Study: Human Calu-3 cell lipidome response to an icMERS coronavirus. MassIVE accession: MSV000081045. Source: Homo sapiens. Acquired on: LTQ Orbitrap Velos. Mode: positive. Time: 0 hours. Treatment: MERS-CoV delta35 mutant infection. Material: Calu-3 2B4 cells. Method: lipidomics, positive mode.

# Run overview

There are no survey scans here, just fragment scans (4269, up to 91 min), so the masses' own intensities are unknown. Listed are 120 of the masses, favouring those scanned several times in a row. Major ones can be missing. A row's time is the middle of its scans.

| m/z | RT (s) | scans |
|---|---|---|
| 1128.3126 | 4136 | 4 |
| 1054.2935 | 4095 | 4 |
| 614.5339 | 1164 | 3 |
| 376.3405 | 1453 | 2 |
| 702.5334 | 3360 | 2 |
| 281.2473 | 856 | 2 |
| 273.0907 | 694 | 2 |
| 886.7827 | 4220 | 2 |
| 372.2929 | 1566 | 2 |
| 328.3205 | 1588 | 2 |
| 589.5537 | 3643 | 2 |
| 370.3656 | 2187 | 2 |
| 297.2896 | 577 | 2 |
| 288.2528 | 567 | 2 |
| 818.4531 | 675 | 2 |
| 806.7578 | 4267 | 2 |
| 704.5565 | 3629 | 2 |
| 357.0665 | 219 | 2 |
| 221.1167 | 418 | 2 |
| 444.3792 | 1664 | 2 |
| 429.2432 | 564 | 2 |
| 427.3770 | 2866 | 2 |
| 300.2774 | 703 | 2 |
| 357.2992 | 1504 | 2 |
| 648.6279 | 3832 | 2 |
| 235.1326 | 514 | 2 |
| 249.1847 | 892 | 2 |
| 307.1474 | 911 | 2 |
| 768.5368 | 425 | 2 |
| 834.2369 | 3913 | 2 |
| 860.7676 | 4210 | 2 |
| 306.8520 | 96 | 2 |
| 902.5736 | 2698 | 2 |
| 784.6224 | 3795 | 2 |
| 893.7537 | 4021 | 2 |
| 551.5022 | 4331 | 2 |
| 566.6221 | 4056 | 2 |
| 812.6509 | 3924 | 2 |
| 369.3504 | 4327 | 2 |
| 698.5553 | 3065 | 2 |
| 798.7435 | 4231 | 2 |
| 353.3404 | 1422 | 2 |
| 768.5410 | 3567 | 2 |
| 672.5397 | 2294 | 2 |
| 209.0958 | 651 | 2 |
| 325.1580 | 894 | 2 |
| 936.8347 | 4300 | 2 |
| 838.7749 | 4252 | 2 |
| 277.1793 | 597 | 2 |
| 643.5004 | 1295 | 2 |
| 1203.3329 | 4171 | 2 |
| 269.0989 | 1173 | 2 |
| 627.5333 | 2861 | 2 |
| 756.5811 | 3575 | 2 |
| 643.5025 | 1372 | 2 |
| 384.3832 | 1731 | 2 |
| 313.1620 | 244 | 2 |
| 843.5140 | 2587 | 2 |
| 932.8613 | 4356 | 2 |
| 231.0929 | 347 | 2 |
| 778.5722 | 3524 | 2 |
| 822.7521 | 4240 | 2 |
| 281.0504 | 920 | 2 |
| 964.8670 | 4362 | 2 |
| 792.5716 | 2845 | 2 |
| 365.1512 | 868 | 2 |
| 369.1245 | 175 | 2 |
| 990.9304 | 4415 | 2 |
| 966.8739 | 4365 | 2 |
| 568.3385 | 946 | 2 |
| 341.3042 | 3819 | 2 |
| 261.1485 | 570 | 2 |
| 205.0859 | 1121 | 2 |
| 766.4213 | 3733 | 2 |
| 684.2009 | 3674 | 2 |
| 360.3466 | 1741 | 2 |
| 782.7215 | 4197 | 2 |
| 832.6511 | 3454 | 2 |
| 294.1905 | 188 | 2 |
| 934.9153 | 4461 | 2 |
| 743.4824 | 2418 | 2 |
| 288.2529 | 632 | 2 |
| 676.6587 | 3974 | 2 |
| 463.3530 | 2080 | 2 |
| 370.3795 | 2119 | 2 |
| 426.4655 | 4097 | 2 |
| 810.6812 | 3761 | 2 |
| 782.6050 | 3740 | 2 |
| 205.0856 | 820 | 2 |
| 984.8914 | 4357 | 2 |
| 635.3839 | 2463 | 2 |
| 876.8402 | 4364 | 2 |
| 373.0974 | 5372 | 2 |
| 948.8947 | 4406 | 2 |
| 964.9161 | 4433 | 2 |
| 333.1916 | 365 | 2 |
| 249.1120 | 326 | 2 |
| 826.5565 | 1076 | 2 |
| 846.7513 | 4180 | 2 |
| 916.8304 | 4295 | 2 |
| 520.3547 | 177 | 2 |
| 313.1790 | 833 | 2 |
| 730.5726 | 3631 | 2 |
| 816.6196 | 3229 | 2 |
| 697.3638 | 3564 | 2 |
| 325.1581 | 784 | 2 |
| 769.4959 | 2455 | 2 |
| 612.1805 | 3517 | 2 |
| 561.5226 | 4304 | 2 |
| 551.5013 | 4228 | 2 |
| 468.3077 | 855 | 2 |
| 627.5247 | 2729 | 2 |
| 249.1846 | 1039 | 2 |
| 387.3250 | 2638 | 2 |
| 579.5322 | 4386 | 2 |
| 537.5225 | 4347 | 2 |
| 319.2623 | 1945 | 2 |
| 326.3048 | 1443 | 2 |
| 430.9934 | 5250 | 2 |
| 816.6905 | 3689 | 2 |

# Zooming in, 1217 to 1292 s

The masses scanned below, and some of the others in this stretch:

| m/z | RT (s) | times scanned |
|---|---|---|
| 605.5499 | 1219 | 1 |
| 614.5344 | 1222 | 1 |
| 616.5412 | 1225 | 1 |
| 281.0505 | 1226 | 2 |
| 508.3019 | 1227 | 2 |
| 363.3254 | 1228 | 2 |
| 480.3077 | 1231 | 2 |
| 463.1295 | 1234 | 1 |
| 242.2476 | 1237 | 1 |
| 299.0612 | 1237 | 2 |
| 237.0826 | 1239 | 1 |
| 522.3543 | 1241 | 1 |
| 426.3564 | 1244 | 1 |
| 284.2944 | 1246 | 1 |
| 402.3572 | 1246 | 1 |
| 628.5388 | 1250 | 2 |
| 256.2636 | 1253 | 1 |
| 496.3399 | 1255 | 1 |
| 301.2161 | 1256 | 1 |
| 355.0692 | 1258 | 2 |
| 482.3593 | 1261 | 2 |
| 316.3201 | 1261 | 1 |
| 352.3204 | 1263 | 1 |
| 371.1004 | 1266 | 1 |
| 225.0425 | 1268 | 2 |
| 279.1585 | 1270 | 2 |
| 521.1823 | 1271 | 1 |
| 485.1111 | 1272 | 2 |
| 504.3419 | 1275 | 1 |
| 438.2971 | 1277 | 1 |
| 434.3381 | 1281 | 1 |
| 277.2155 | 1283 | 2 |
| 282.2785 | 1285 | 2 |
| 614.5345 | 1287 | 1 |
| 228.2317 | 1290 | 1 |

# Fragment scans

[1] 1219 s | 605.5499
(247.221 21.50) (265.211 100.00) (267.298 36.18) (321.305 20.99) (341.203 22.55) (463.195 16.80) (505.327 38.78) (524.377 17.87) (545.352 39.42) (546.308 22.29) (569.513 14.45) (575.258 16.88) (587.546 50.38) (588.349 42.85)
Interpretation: Ion formula C39H73O4+; adduct and structure open. A better scan would help confirm this.

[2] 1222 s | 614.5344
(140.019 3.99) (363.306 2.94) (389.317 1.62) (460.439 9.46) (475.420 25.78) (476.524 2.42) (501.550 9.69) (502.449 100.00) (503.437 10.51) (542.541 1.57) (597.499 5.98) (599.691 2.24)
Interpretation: Reads as inorganic or metal-containing ion. A better scan would help confirm this.

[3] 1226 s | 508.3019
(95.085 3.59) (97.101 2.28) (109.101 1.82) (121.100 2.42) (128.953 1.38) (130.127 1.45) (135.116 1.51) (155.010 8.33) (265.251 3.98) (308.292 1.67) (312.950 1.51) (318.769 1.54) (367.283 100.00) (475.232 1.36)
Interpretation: Ion formula C24H47NO8P+; adduct and structure open. Class: Glycerophospholipids.
Annotated peaks:
155.010 C3H8O5P+
367.283 C22H39O4+ (loss of C2H8NO4P)

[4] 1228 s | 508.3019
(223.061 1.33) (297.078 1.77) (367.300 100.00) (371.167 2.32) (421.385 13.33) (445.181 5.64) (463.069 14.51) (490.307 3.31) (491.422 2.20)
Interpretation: Ion C24H47NO8P+, likely [M+H]+ of C24H46NO8P; structure open. A better scan would help confirm this.
Possible structures for C24H46NO8P [M+H]+ (probability):
CCCCCCCCC=CCCCCCCCC(=O)OCC(COP(=O)(O)OCCN)OC=O (in silico), p=6%
CCCCCCCCC=CCCCCCCCC(=O)OC(COC=O)COP(=O)(O)OCCN (in silico), p=4%
something else, p=90%

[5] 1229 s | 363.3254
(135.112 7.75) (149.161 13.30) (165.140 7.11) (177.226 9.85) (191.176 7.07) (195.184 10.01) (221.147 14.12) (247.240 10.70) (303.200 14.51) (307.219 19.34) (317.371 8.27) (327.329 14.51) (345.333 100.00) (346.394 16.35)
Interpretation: Ion formula probably C24H43O2+. A better scan would help confirm this.

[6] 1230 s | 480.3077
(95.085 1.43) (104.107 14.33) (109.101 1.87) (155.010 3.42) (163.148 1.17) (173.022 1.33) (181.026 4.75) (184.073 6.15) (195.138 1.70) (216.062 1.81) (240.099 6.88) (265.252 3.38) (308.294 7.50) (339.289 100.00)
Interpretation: Ion formula C23H47NO7P+; adduct and structure open. Class: Glycerophospholipids.
Annotated peaks:
104.107 C5H14NO+
181.026 C5H10O5P+
184.073 C5H15NO4P+
240.099 C8H19NO5P+
308.294 C20H38NO+ (loss of C3H9O6P)
339.289 C21H39O3+ (loss of C2H8NO4P)

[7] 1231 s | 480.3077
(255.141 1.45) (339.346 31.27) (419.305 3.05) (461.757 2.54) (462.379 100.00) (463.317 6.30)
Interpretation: Ion formula C23H47NO7P+; adduct and structure open. A better scan would help confirm this. Some main peaks are unassigned, so the spectrum may be mixed.

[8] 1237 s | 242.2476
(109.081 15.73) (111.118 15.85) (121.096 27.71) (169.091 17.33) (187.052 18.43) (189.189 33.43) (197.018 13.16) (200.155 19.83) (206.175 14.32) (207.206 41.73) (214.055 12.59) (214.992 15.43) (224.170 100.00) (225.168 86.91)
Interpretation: Ion formula probably C15H32NO+. A better scan would help confirm this.

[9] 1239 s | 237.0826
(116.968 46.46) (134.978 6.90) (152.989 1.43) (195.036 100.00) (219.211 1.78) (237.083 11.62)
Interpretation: Reads as inorganic or metal-containing ion.

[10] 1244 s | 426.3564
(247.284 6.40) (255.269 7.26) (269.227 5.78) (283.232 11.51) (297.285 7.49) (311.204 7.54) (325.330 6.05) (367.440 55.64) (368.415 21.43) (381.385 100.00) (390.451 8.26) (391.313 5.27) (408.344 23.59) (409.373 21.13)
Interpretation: Ion formula probably C25H48NO4+.

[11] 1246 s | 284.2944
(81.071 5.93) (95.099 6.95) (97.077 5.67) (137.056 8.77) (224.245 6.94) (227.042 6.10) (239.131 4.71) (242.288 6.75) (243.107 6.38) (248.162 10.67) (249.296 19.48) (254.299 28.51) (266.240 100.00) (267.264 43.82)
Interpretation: Ion formula probably C18H38NO+.

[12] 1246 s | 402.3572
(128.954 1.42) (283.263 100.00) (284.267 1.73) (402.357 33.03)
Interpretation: Ion formula probably C23H48NO4+.
Annotated peaks:
283.263 C18H35O2+ (loss of C5H13NO2)
402.357 C23H48NO4+ (precursor)

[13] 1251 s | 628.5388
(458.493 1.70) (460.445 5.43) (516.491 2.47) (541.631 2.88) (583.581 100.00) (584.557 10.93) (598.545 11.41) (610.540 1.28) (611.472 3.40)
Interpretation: Reads as inorganic or metal-containing ion.

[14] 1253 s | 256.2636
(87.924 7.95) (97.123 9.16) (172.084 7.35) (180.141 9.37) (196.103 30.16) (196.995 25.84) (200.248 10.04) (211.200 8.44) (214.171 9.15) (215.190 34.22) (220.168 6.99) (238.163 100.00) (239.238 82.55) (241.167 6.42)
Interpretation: Ion formula probably C16H34NO+. A better scan would help confirm this.

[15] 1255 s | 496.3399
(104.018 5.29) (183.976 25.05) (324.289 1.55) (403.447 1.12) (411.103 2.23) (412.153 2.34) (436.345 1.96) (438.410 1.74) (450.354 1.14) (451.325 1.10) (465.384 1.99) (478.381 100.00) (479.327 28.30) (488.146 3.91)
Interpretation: Ion formula probably C24H51NO7P+. A better scan would help confirm this. Some main peaks are unassigned, so the spectrum may be mixed.

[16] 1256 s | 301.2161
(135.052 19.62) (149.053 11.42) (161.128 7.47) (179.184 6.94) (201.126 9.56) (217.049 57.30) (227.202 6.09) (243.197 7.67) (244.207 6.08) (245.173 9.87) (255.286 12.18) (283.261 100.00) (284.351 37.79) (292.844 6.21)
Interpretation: Ion formula probably C20H29O2+. A better scan would help confirm this.

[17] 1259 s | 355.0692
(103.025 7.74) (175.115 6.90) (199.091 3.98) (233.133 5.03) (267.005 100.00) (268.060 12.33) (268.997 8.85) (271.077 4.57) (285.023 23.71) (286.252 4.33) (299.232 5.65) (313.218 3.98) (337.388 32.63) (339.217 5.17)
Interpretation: Reads as siloxane background ion. A better scan would help confirm this.

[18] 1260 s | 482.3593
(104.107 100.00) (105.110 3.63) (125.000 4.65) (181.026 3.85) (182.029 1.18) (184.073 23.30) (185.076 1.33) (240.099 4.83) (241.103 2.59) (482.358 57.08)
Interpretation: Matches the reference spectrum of LPC O-16:0: C24H52NO6P, ion [M+H]+.
Annotated peaks:
104.107 C5H14NO+
125.000 C2H6O4P+
181.026 C5H10O5P+
184.073 C5H15NO4P+
240.099 C8H19NO5P+
482.358 C24H53NO6P+ (precursor)

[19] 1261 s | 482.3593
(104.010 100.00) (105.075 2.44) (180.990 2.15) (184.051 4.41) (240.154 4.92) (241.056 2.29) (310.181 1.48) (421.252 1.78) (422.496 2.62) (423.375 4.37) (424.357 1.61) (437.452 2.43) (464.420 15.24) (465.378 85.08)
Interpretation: Ion formula C24H53NO6P+; adduct and structure open. A better scan would help confirm this.

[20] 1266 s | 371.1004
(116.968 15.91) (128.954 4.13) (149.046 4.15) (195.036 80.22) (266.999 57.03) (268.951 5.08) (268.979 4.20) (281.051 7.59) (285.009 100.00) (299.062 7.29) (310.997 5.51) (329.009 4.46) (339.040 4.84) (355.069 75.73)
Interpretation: Reads as siloxane background ion.

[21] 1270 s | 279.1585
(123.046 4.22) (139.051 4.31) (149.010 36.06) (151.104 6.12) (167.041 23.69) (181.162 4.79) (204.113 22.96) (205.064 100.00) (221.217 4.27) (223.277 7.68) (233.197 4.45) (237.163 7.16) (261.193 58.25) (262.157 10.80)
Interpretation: Ion formula C16H23O4+; adduct and structure open. A better scan would help confirm this. Some main peaks are unassigned, so the spectrum may be mixed.

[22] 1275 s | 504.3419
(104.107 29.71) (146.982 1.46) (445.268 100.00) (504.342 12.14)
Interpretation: Tentatively the lipid LPC O-16:0 (C24H52NO6P, [M+Na]+).
Annotated peaks:
104.107 C5H14NO+
445.268 C21H43NaO6P+ (loss of C3H9N)
504.342 C24H52NNaO6P+ (precursor)

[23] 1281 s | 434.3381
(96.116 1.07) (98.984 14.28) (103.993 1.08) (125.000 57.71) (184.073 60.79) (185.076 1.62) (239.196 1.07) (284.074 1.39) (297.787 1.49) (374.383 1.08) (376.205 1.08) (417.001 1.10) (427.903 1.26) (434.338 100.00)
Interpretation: Ion C23H49NO4P+, likely [M+H]+ of C23H48NO4P; structure open. Class: Organonitrogen compounds.
Annotated peaks:
98.984 H4O4P+
125.000 C2H6O4P+
184.073 C5H15NO4P+
434.338 C23H49NO4P+ (precursor)

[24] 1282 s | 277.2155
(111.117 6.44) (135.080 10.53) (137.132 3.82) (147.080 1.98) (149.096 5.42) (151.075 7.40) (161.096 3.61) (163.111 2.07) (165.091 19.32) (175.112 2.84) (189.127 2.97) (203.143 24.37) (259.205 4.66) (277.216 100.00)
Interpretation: Ion formula C18H29O2+; adduct and structure open.
Annotated peaks:
111.117 C8H15+ (loss of C10H14O2)
135.080 C9H11O+ (loss of C9H18O)
137.132 C10H17+ (loss of C8H12O2)
147.080 C10H11O+ (loss of C8H18O)
149.096 C10H13O+ (loss of C8H16O)
151.075 C9H11O2+ (loss of C9H18)
161.096 C11H13O+ (loss of C7H16O)
163.111 C11H15O+ (loss of C7H14O)
165.091 C10H13O2+ (loss of C8H16)
175.112 C12H15O+ (loss of C6H14O)
189.127 C13H17O+ (loss of C5H12O)
203.143 C14H19O+ (loss of C4H10O)
259.205 C18H27O+ (loss of H2O)
277.216 C18H29O2+ (precursor)

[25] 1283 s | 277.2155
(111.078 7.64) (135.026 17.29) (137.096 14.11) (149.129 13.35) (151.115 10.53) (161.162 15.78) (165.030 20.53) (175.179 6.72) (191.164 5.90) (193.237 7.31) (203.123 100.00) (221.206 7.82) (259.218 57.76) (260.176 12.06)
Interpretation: Ion formula probably C18H29O2+. Some main peaks are unassigned, so the spectrum may be mixed.

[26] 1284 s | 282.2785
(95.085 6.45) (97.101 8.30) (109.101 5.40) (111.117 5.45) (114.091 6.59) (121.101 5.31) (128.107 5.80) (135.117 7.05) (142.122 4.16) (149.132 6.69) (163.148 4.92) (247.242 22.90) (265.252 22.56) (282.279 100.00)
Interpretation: [M+H]+ of FA 18:1 amide, C18H35NO; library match, given at the level the spectrum supports.
Annotated peaks:
95.085 C7H11+ (loss of C11H25NO)
97.101 C7H13+ (loss of C11H23NO)
109.101 C8H13+ (loss of C10H23NO)
111.117 C8H15+ (loss of C10H21NO)
114.091 C6H12NO+ (loss of C12H24)
121.101 C9H13+
128.107 C7H14NO+ (loss of C11H22)
135.117 C10H15+
142.122 C8H16NO+ (loss of C10H20)
149.132 C11H17+
247.242 C18H31+ (loss of H2O + NH3)
265.252 C18H33O+ (loss of NH3)
282.279 C18H36NO+ (precursor)

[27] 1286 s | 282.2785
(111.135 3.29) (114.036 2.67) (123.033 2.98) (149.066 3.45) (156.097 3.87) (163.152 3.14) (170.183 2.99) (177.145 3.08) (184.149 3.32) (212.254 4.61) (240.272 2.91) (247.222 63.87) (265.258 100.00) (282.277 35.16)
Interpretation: Ion formula probably C18H36NO+. Some main peaks are unassigned, so the spectrum may be mixed.

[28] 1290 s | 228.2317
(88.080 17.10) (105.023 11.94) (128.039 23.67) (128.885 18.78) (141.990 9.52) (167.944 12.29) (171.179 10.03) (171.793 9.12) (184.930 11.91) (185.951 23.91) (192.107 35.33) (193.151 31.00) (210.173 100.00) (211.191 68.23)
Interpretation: Ion formula probably C14H30NO+.

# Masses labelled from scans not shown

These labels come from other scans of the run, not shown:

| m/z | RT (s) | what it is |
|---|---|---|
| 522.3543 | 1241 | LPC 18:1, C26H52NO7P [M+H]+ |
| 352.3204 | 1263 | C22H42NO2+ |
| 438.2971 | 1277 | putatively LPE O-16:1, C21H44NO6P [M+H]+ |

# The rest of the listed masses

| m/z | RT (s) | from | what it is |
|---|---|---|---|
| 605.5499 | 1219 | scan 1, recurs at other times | probably C39H73O4+ (perhaps background, or a peak's tail) |
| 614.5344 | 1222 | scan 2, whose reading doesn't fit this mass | unlabelled |
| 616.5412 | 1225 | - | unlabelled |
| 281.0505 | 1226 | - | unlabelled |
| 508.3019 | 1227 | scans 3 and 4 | probably C24H46NO8P [M+H]+ |
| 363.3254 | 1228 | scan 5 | tentatively C24H43O2+ |
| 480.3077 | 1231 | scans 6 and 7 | C23H47NO7P+ |
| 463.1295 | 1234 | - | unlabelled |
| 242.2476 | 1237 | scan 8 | tentatively C15H32NO+ |
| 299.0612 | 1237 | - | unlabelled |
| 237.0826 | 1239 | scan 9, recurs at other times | probably an inorganic or metal-containing ion (perhaps background, or a peak's tail) |
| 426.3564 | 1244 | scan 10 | tentatively C25H48NO4+ |
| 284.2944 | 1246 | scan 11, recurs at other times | tentatively C18H38NO+ (perhaps background, or a peak's tail) |
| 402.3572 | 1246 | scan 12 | tentatively C23H48NO4+ |
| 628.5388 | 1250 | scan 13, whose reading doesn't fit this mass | unlabelled |
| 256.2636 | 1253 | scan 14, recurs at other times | tentatively C16H34NO+ (perhaps background, or a peak's tail) |
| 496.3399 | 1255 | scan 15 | tentatively C24H51NO7P+ (the spectrum may be mixed) |
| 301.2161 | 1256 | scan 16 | tentatively C20H29O2+ |
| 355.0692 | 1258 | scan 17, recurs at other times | probably a siloxane background ion (perhaps background, or a peak's tail) |
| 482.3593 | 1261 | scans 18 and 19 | putatively LPC O-16:0, C24H52NO6P [M+H]+ |
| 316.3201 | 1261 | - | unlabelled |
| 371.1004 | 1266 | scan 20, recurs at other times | probably a siloxane background ion (perhaps background, or a peak's tail) |
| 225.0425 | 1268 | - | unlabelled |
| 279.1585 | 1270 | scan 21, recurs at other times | probably C16H23O4+ (the spectrum may be mixed) (perhaps background, or a peak's tail) |
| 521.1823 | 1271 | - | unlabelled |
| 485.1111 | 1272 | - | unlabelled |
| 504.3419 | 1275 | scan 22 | tentatively LPC O-16:0, C24H52NO6P [M+Na]+ |
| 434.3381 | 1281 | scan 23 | probably C23H48NO4P [M+H]+ |
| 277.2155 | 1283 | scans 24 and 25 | C18H29O2+ |
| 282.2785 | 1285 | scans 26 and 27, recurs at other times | putatively FA 18:1 amide, C18H35NO [M+H]+, usually a lab contaminant (perhaps background, or a peak's tail) |
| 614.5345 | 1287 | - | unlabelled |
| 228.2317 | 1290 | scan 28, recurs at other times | tentatively C14H30NO+ (perhaps background, or a peak's tail) |